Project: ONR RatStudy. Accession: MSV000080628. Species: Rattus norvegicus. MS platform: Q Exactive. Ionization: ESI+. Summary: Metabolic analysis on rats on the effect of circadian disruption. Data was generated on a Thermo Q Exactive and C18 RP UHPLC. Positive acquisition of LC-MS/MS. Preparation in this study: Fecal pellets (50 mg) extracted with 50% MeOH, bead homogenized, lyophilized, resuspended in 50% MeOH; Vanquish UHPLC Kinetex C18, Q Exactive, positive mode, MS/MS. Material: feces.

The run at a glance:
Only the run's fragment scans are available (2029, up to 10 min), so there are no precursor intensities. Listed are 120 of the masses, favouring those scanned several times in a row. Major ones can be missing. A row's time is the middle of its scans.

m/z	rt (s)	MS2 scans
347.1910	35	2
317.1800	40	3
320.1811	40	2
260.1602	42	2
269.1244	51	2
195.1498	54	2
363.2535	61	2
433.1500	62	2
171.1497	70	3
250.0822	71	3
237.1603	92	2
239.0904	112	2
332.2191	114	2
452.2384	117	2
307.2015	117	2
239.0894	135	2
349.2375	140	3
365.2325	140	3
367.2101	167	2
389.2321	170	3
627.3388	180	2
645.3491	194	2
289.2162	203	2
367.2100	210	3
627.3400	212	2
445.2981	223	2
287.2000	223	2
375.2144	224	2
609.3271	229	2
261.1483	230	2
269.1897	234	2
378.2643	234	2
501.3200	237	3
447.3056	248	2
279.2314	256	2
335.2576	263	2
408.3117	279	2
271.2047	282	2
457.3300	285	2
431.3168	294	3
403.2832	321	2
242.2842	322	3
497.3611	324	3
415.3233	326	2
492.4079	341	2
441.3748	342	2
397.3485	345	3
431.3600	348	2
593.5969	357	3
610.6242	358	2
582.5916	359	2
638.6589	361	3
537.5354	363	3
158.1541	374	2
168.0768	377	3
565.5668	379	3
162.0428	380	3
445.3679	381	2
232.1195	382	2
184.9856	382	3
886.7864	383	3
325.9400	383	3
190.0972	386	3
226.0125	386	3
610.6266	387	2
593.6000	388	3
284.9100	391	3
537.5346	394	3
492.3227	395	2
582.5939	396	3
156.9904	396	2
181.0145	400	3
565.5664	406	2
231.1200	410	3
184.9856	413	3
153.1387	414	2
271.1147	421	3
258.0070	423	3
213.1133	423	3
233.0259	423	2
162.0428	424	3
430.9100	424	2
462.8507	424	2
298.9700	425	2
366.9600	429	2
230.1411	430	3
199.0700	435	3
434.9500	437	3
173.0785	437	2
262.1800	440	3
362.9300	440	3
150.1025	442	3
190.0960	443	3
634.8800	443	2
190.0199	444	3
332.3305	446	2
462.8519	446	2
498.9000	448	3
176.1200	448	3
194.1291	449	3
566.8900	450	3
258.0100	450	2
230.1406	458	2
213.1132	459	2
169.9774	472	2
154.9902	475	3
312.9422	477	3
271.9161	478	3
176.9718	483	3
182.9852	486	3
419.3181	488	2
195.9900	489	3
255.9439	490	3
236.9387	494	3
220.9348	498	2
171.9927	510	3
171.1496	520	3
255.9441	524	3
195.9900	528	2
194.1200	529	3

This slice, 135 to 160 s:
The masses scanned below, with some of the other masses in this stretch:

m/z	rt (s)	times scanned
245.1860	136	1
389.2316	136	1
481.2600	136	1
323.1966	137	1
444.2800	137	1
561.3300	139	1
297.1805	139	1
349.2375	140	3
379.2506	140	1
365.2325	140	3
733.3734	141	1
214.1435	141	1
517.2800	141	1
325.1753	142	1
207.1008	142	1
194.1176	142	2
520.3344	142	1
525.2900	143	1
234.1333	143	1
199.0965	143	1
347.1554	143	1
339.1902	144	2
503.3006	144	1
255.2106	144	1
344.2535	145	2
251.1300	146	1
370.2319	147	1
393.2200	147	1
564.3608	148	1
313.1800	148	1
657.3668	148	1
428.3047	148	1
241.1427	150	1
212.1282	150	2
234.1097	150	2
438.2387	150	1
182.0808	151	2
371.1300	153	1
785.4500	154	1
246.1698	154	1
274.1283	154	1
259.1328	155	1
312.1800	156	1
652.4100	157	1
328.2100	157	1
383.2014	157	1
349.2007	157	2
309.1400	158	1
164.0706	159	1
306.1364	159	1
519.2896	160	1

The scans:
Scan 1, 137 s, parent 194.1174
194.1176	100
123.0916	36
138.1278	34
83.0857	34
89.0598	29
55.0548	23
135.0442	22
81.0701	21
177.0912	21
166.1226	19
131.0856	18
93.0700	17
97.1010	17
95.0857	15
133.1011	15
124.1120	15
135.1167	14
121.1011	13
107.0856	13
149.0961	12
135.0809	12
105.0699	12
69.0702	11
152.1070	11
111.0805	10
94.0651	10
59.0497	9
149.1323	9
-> Likely formula C11H15NO2 ([M+H]+, ion C11H16NO2+).
Candidates for C11H15NO2 [M+H]+, with the chance of each: 0.06 3,4-Methylenedioxy-N-methylamphetamine (MDMA), CNC(C)Cc1ccc2c(c1)OCO2 | 0.05 spiro[bicyclo[2.2.1]heptane-2,3'-piperidine]-2',6'-dione, O=C1CCC2(CC3CCC2C3)C(=O)N1 | 0.05 2-oxa-4-azatetracyclo[6.3.1.16,10.01,5]tridecan-3-one, O=C1NC2C3CC4CC(C3)CC2(C4)O1 | 0.84 other
Assigned peaks: 55.0548 = C4H7+ | 59.0497 = C3H7O+ | 69.0702 = C5H9+ | 81.0701 = C6H9+ | 83.0857 = C6H11+ | 93.0700 = C7H9+ | 94.0651 = C6H8N+ | 95.0857 = C7H11+ | 97.1010 = C7H13+ | 105.0699 = C8H9+ | 107.0856 = C8H11+ | 111.0805 = C7H11O+ | 121.1011 = C9H13+ | 124.1120 = C8H14N+ | 131.0856 = C10H11+ | 133.1011 = C10H13+ | 135.0442 = C8H7O2+ | 135.0809 = C9H11O+ | 135.1167 = C10H15+ | 138.1278 = C9H16N+ | 149.0961 = C10H13O+ | 152.1070 = C9H14NO+ | 166.1226 = C10H16NO+ | 177.0912 = C11H13O2+ | 194.1176 = C11H16NO2+ precursor

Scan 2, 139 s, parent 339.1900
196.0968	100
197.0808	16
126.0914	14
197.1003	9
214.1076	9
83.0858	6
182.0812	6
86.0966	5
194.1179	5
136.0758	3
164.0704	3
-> Best ion formula, uncertain: C17H27N2O5+. A better scan would help confirm this.
Assigned peaks: 83.0858 = C6H11+ | 86.0966 = C5H12N+ | 126.0914 = C7H12NO+ | 182.0812 = C9H12NO3+ | 194.1179 = C11H16NO2+ | 196.0968 = C10H14NO3+ | 197.0808 = C10H13O4+ | 214.1076 = C10H16NO4+

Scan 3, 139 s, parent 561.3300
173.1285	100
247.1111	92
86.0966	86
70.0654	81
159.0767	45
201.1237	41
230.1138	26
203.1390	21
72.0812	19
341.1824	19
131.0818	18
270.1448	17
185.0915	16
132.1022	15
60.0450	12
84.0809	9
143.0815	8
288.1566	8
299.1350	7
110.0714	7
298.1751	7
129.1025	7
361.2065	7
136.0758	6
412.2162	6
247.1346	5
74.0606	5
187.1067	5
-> Small ions: 86.0966 C5H12N+, 84.0809 C5H10N+, 72.0812 C4H10N+, 70.0654 C4H8N+, 60.0450 C2H6NO+. Commonly read as 86.0966 (leucine or isoleucine immonium), 70.0654 (proline immonium), though other structures fit.

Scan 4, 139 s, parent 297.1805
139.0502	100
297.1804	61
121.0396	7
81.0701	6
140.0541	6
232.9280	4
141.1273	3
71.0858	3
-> Best ion formula, uncertain: C15H25N2O4+. This spectrum alone may not be enough to confirm it.
Assigned peaks: 81.0701 = C6H9+ | 121.0396 = C6H5N2O+ | 139.0502 = C6H7N2O2+ | 297.1804 = C15H25N2O4+ precursor

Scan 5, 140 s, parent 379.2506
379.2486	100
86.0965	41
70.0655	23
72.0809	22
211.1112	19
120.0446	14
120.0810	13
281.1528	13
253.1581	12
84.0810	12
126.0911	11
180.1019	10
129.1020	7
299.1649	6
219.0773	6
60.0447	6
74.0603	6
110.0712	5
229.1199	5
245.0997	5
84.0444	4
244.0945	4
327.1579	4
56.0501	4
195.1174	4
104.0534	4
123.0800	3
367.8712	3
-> Candidate ion formulas, none certain: C23H31N4O+, score 0.09. Small ions: 120.0810 C8H10N+, 86.0965 C5H12N+, 84.0810 C5H10N+, 84.0444 C4H6NO+, 74.0603 C3H8NO+, 72.0809 C4H10N+, 70.0655 C4H8N+, 60.0447 C2H6NO+, 56.0501 C3H6N+. Commonly read as 120.0810 (phenylalanine immonium), 86.0965 (leucine or isoleucine immonium), 84.0810 (lysine or pipecolate immonium), though other structures fit.

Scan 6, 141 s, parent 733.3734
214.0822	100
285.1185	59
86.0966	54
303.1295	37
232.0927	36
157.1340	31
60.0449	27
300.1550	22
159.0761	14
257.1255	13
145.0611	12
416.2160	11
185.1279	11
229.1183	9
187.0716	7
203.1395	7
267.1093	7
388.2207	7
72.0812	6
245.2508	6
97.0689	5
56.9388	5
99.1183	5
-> Likely formula C30H52N8O13 ([M+H]+, ion C30H53N8O13+).
Assigned peaks: 60.0449 = C2H6NO+ | 72.0812 = C4H10N+ | 86.0966 = C5H12N+ | 145.0611 = C5H9N2O3+ | 157.1340 = C8H17N2O+ | 159.0761 = C6H11N2O3+ | 185.1279 = C9H17N2O2+ | 203.1395 = C9H19N2O3+

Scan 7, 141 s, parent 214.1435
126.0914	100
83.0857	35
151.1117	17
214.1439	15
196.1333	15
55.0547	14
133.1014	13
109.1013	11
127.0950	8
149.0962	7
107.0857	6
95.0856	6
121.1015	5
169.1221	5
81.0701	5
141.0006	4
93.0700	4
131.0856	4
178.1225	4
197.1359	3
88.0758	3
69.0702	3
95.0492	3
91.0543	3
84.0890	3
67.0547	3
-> Composition C11H20NO3+; not identified further.
Assigned peaks: 55.0547 = C4H7+ | 81.0701 = C6H9+ | 83.0857 = C6H11+ | 95.0856 = C7H11+ | 107.0857 = C8H11+ | 109.1013 = C8H13+ | 121.1015 = C9H13+ | 126.0914 = C7H12NO+ | 133.1014 = C10H13+ | 149.0962 = C10H13O+ | 151.1117 = C10H15O+ | 169.1221 = C10H17O2+ | 196.1333 = C11H18NO2+ | 214.1439 = C11H20NO3+ precursor

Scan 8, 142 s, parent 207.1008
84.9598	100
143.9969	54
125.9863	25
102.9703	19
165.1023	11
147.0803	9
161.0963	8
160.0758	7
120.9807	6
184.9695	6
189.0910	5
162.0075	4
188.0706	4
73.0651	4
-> Probably not a sample metabolite as such: calcium adduct ion, CaC6H19N2O3+.

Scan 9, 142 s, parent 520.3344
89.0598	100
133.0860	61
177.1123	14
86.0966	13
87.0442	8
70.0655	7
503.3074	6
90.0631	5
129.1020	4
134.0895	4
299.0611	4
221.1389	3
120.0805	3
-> Composition C22H50NO12+; not identified further. Likely class: Organooxygen compounds.
Assigned peaks: 87.0442 = C4H7O2+ | 89.0598 = C4H9O2+ | 133.0860 = C6H13O3+ | 177.1123 = C8H17O4+ | 503.3074 = C22H47O12+

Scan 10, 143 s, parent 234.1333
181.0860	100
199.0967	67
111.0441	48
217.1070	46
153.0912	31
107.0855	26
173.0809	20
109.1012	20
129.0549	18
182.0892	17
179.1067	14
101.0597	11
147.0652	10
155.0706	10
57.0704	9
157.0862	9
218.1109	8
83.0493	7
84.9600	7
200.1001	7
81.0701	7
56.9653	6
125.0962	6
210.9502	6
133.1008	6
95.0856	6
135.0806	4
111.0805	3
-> Composition C10H20NO5+; not identified further.
Assigned peaks: 57.0704 = C4H9+ | 81.0701 = C6H9+ | 83.0493 = C5H7O+ | 95.0856 = C7H11+ | 101.0597 = C5H9O2+ | 107.0855 = C8H11+ | 109.1012 = C8H13+ | 111.0441 = C6H7O2+ | 125.0962 = C8H13O+ | 129.0549 = C6H9O3+ | 147.0652 = C6H11O4+ | 153.0912 = C9H13O2+ | 155.0706 = C8H11O3+ | 157.0862 = C8H13O3+ | 173.0809 = C8H13O4+ | 181.0860 = C10H13O3+ | 199.0967 = C10H15O4+ | 217.1070 = C10H17O5+

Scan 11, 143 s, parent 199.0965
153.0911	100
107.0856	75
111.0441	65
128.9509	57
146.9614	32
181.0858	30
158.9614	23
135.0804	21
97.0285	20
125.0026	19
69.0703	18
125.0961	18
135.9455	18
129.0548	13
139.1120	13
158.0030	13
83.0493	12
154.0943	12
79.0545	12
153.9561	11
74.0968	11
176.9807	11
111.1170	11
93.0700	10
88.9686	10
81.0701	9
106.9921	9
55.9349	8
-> Composition C10H15O4+; not identified further.
Assigned peaks: 69.0703 = C5H9+ | 79.0545 = C6H7+ | 81.0701 = C6H9+ | 83.0493 = C5H7O+ | 93.0700 = C7H9+ | 97.0285 = C5H5O2+ | 107.0856 = C8H11+ | 111.0441 = C6H7O2+ | 111.1170 = C8H15+ | 125.0961 = C8H13O+ | 129.0548 = C6H9O3+ | 135.0804 = C9H11O+ | 153.0911 = C9H13O2+ | 181.0858 = C10H13O3+

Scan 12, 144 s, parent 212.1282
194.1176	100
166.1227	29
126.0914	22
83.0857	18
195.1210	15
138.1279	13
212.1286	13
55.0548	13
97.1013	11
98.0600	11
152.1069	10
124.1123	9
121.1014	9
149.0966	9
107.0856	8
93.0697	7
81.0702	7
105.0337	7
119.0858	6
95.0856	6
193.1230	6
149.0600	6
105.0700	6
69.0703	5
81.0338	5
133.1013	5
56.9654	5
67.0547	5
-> Likely formula C11H17NO3 ([M+H]+, ion C11H18NO3+).
Assigned peaks: 55.0548 = C4H7+ | 67.0547 = C5H7+ | 69.0703 = C5H9+ | 81.0338 = C5H5O+ | 81.0702 = C6H9+ | 83.0857 = C6H11+ | 93.0697 = C7H9+ | 95.0856 = C7H11+ | 97.1013 = C7H13+ | 98.0600 = C5H8NO+ | 105.0337 = C7H5O+ | 105.0700 = C8H9+ | 107.0856 = C8H11+ | 119.0858 = C9H11+ | 121.1014 = C9H13+ | 124.1123 = C8H14N+ | 126.0914 = C7H12NO+ | 133.1013 = C10H13+ | 138.1279 = C9H16N+ | 149.0600 = C9H9O2+ | 149.0966 = C10H13O+ | 152.1069 = C9H14NO+ | 166.1227 = C10H16NO+ | 194.1176 = C11H16NO2+ | 212.1286 = C11H18NO3+ precursor

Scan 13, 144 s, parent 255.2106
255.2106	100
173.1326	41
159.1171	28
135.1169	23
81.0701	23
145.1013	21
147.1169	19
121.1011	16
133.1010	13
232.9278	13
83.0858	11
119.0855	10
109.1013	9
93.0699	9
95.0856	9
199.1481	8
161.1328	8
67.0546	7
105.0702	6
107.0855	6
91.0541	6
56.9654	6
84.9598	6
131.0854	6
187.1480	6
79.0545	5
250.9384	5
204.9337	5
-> Composition C19H27+; not identified further. Likely class: Steroids and steroid derivatives.
Assigned peaks: 67.0546 = C5H7+ | 79.0545 = C6H7+ | 81.0701 = C6H9+ | 83.0858 = C6H11+ | 91.0541 = C7H7+ | 93.0699 = C7H9+ | 95.0856 = C7H11+ | 105.0702 = C8H9+ | 107.0855 = C8H11+ | 109.1013 = C8H13+ | 119.0855 = C9H11+ | 121.1011 = C9H13+ | 131.0854 = C10H11+ | 133.1010 = C10H13+ | 135.1169 = C10H15+ | 145.1013 = C11H13+ | 147.1169 = C11H15+ | 159.1171 = C12H15+ | 161.1328 = C12H17+ | 173.1326 = C13H17+ | 187.1480 = C14H19+ | 199.1481 = C15H19+ | 255.2106 = C19H27+ precursor

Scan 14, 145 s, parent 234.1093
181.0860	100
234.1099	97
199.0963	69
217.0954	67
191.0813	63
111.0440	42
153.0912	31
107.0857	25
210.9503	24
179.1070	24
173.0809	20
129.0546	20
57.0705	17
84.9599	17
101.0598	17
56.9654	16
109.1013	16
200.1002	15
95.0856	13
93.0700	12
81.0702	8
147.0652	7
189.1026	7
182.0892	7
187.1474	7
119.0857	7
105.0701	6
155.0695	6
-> Appears at about the same time as scan 12, and together they fit one molecule, C11H17NO3, as [M+H]+ there and [M+Na]+ here. That would make the ion C11H17NNaO3+.
Assigned peaks: 57.0705 = C4H9+ | 81.0702 = C6H9+ | 93.0700 = C7H9+ | 95.0856 = C7H11+ | 101.0598 = C5H9O2+ | 105.0701 = C8H9+ | 107.0857 = C8H11+ | 109.1013 = C8H13+ | 111.0440 = C6H7O2+ | 119.0857 = C9H11+ | 129.0546 = C6H9O3+ | 153.0912 = C9H13O2+ | 155.0695 = C8H11O3+ | 173.0809 = C9H12NNaO+• | 179.1070 = C11H15O2+ | 181.0860 = C10H13O3+ | 234.1099 = C11H17NNaO3+ precursor

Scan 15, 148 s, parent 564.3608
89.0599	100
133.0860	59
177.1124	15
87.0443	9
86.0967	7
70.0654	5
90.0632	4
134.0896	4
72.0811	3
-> Composition C24H54NO13+; not identified further. Likely class: Organooxygen compounds.
Assigned peaks: 87.0443 = C4H7O2+ | 89.0599 = C4H9O2+ | 133.0860 = C6H13O3+ | 177.1124 = C8H17O4+

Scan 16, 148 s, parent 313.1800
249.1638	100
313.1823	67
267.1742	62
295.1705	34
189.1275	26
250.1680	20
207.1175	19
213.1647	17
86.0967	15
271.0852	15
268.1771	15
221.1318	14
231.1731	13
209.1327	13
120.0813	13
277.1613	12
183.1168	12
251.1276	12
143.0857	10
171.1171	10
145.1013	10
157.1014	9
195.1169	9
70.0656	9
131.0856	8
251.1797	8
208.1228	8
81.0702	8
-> Formula only (level 4): ion C20H25O3+; adduct uncertain.
Assigned peaks: 81.0702 = C6H9+ | 131.0856 = C10H11+ | 143.0857 = C11H11+ | 145.1013 = C11H13+ | 157.1014 = C12H13+ | 171.1171 = C13H15+ | 183.1168 = C14H15+ | 189.1275 = C13H17O+ | 195.1169 = C15H15+ | 207.1175 = C16H15+ | 209.1327 = C16H17+ | 213.1647 = C16H21+ | 221.1318 = C17H17+ | 231.1731 = C16H23O+ | 249.1638 = C19H21+ | 251.1797 = C19H23+ | 267.1742 = C19H23O+ | 295.1705 = C20H23O2+ | 313.1823 = C20H25O3+ precursor

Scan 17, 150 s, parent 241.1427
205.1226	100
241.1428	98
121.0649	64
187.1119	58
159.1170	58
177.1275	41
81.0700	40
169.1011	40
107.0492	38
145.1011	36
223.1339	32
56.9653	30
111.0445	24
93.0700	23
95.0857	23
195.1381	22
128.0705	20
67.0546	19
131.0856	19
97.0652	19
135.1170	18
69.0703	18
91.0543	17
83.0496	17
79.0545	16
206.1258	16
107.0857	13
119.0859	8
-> Composition C13H21O4+; not identified further.
Assigned peaks: 67.0546 = C5H7+ | 69.0703 = C5H9+ | 79.0545 = C6H7+ | 81.0700 = C6H9+ | 83.0496 = C5H7O+ | 91.0543 = C7H7+ | 93.0700 = C7H9+ | 95.0857 = C7H11+ | 97.0652 = C6H9O+ | 107.0492 = C7H7O+ | 107.0857 = C8H11+ | 111.0445 = C6H7O2+ | 119.0859 = C9H11+ | 121.0649 = C8H9O+ | 131.0856 = C10H11+ | 135.1170 = C10H15+ | 145.1011 = C11H13+ | 159.1170 = C12H15+ | 169.1011 = C13H13+ | 177.1275 = C12H17O+ | 187.1119 = C13H15O+ | 195.1381 = C12H19O2+ | 205.1226 = C13H17O2+ | 223.1339 = C13H19O3+ | 241.1428 = C13H21O4+ precursor

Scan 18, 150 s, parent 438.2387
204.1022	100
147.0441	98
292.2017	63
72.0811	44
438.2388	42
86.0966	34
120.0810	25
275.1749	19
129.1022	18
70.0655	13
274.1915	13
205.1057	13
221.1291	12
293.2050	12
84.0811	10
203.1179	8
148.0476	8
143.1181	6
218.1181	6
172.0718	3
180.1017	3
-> [M+H]+ of C25H31N3O4. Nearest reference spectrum Dicoumaroyl Spermidine, O=C(C=Cc1ccc(O)cc1)NCCCCNCCCNC(=O)C=Cc1ccc(O)cc1; the fit is partial, so an isomer is as likely. Class: Benzenoids / Benzene and substituted derivatives.
Assigned peaks: 72.0811 = C4H10N+ | 147.0441 = C9H7O2+ | 203.1179 = C12H15N2O+ | 204.1022 = C12H14NO2+ | 221.1291 = C12H17N2O2+ | 274.1915 = C16H24N3O+ | 275.1749 = C16H23N2O2+ | 292.2017 = C16H26N3O2+ | 438.2388 = C25H32N3O4+ precursor

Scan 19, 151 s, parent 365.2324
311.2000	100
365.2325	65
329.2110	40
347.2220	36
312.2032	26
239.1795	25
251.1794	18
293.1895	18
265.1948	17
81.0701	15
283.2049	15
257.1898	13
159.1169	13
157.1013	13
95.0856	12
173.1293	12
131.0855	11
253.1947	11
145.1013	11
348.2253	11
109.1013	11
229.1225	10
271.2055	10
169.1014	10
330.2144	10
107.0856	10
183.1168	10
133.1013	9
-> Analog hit: a known compound | CC(CCC(=O)O)C1CCC2C3C(=O)C(O)C4CC(O)CCC4(C)C3CCC12C | [M+H]+ | delta -42.0470 | -C3H6. Likely C21H32O5, observed as [M+H]+. The link is tentative.
Assigned peaks: 81.0701 = C6H9+ | 95.0856 = C7H11+ | 107.0856 = C8H11+ | 109.1013 = C8H13+ | 131.0855 = C10H11+ | 133.1013 = C10H13+ | 145.1013 = C11H13+ | 157.1013 = C12H13+ | 159.1169 = C12H15+ | 169.1014 = C13H13+ | 183.1168 = C14H15+ | 239.1795 = C18H23+ | 251.1794 = C19H23+ | 265.1948 = C20H25+ | 293.1895 = C21H25O+ | 311.2000 = C21H27O2+ | 329.2110 = C21H29O3+ | 347.2220 = C21H31O4+ | 365.2325 = C21H33O5+ precursor

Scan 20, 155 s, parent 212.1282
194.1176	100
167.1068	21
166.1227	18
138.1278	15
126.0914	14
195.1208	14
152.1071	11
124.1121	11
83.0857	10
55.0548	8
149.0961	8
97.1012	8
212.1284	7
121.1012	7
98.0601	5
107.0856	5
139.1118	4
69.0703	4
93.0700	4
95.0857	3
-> Likely formula C11H17NO3 ([M+H]+, ion C11H18NO3+).
Assigned peaks: 55.0548 = C4H7+ | 83.0857 = C6H11+ | 97.1012 = C7H13+ | 98.0601 = C5H8NO+ | 107.0856 = C8H11+ | 121.1012 = C9H13+ | 124.1121 = C8H14N+ | 126.0914 = C7H12NO+ | 138.1278 = C9H16N+ | 139.1118 = C9H15O+ | 149.0961 = C10H13O+ | 152.1071 = C9H14NO+ | 166.1227 = C10H16NO+ | 167.1068 = C10H15O2+ | 194.1176 = C11H16NO2+ | 212.1284 = C11H18NO3+ precursor

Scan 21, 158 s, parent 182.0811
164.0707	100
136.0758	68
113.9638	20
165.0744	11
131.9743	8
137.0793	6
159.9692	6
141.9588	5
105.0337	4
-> Likely formula C9H11NO3 ([M+H]+, ion C9H12NO3+).
Assigned peaks: 136.0758 = C8H10NO+ | 164.0707 = C9H10NO2+

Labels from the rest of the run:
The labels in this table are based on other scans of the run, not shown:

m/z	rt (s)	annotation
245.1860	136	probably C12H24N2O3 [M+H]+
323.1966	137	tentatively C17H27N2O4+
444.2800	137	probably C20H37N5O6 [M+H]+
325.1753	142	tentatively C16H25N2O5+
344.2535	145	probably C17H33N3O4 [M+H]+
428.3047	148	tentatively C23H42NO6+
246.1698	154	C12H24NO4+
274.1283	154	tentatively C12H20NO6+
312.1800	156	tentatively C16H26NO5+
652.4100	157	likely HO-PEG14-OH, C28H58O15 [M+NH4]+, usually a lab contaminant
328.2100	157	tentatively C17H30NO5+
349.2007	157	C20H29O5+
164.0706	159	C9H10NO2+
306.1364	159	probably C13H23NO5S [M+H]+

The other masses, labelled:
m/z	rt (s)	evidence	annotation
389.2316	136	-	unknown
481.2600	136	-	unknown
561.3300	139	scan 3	unknown
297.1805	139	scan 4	tentatively C15H25N2O4+
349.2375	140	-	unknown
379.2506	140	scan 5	unknown
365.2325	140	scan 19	probably C21H32O5 [M+H]+
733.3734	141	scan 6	probably C30H52N8O13 [M+H]+
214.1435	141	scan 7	C11H20NO3+
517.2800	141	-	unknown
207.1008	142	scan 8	probably a calcium adduct ion
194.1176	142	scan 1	probably C11H15NO2 [M+H]+
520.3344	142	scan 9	C22H50NO12+
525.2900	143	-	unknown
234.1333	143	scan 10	C10H20NO5+
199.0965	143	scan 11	C10H15O4+
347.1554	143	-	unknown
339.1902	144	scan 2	tentatively C17H27N2O5+
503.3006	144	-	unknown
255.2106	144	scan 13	C19H27+
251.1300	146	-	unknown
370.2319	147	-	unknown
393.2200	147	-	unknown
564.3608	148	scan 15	C24H54NO13+
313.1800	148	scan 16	C20H25O3+
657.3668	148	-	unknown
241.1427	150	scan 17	C13H21O4+
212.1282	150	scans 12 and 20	probably C11H17NO3 [M+H]+
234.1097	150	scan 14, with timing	probably [M+Na]+ of the molecule that gives 212.1282 (C11H17NO3)
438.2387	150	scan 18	tentatively Dicoumaroyl Spermidine or an isomer, C25H31N3O4 [M+H]+
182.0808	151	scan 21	probably C9H11NO3 [M+H]+
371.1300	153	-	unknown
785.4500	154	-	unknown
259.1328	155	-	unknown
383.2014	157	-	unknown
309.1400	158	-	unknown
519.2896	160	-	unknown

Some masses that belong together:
- At 150 s, 2 masses probably come from one molecule, C11H17NO3: 212.1282 [M+H]+ and 234.1097 [M+Na]+.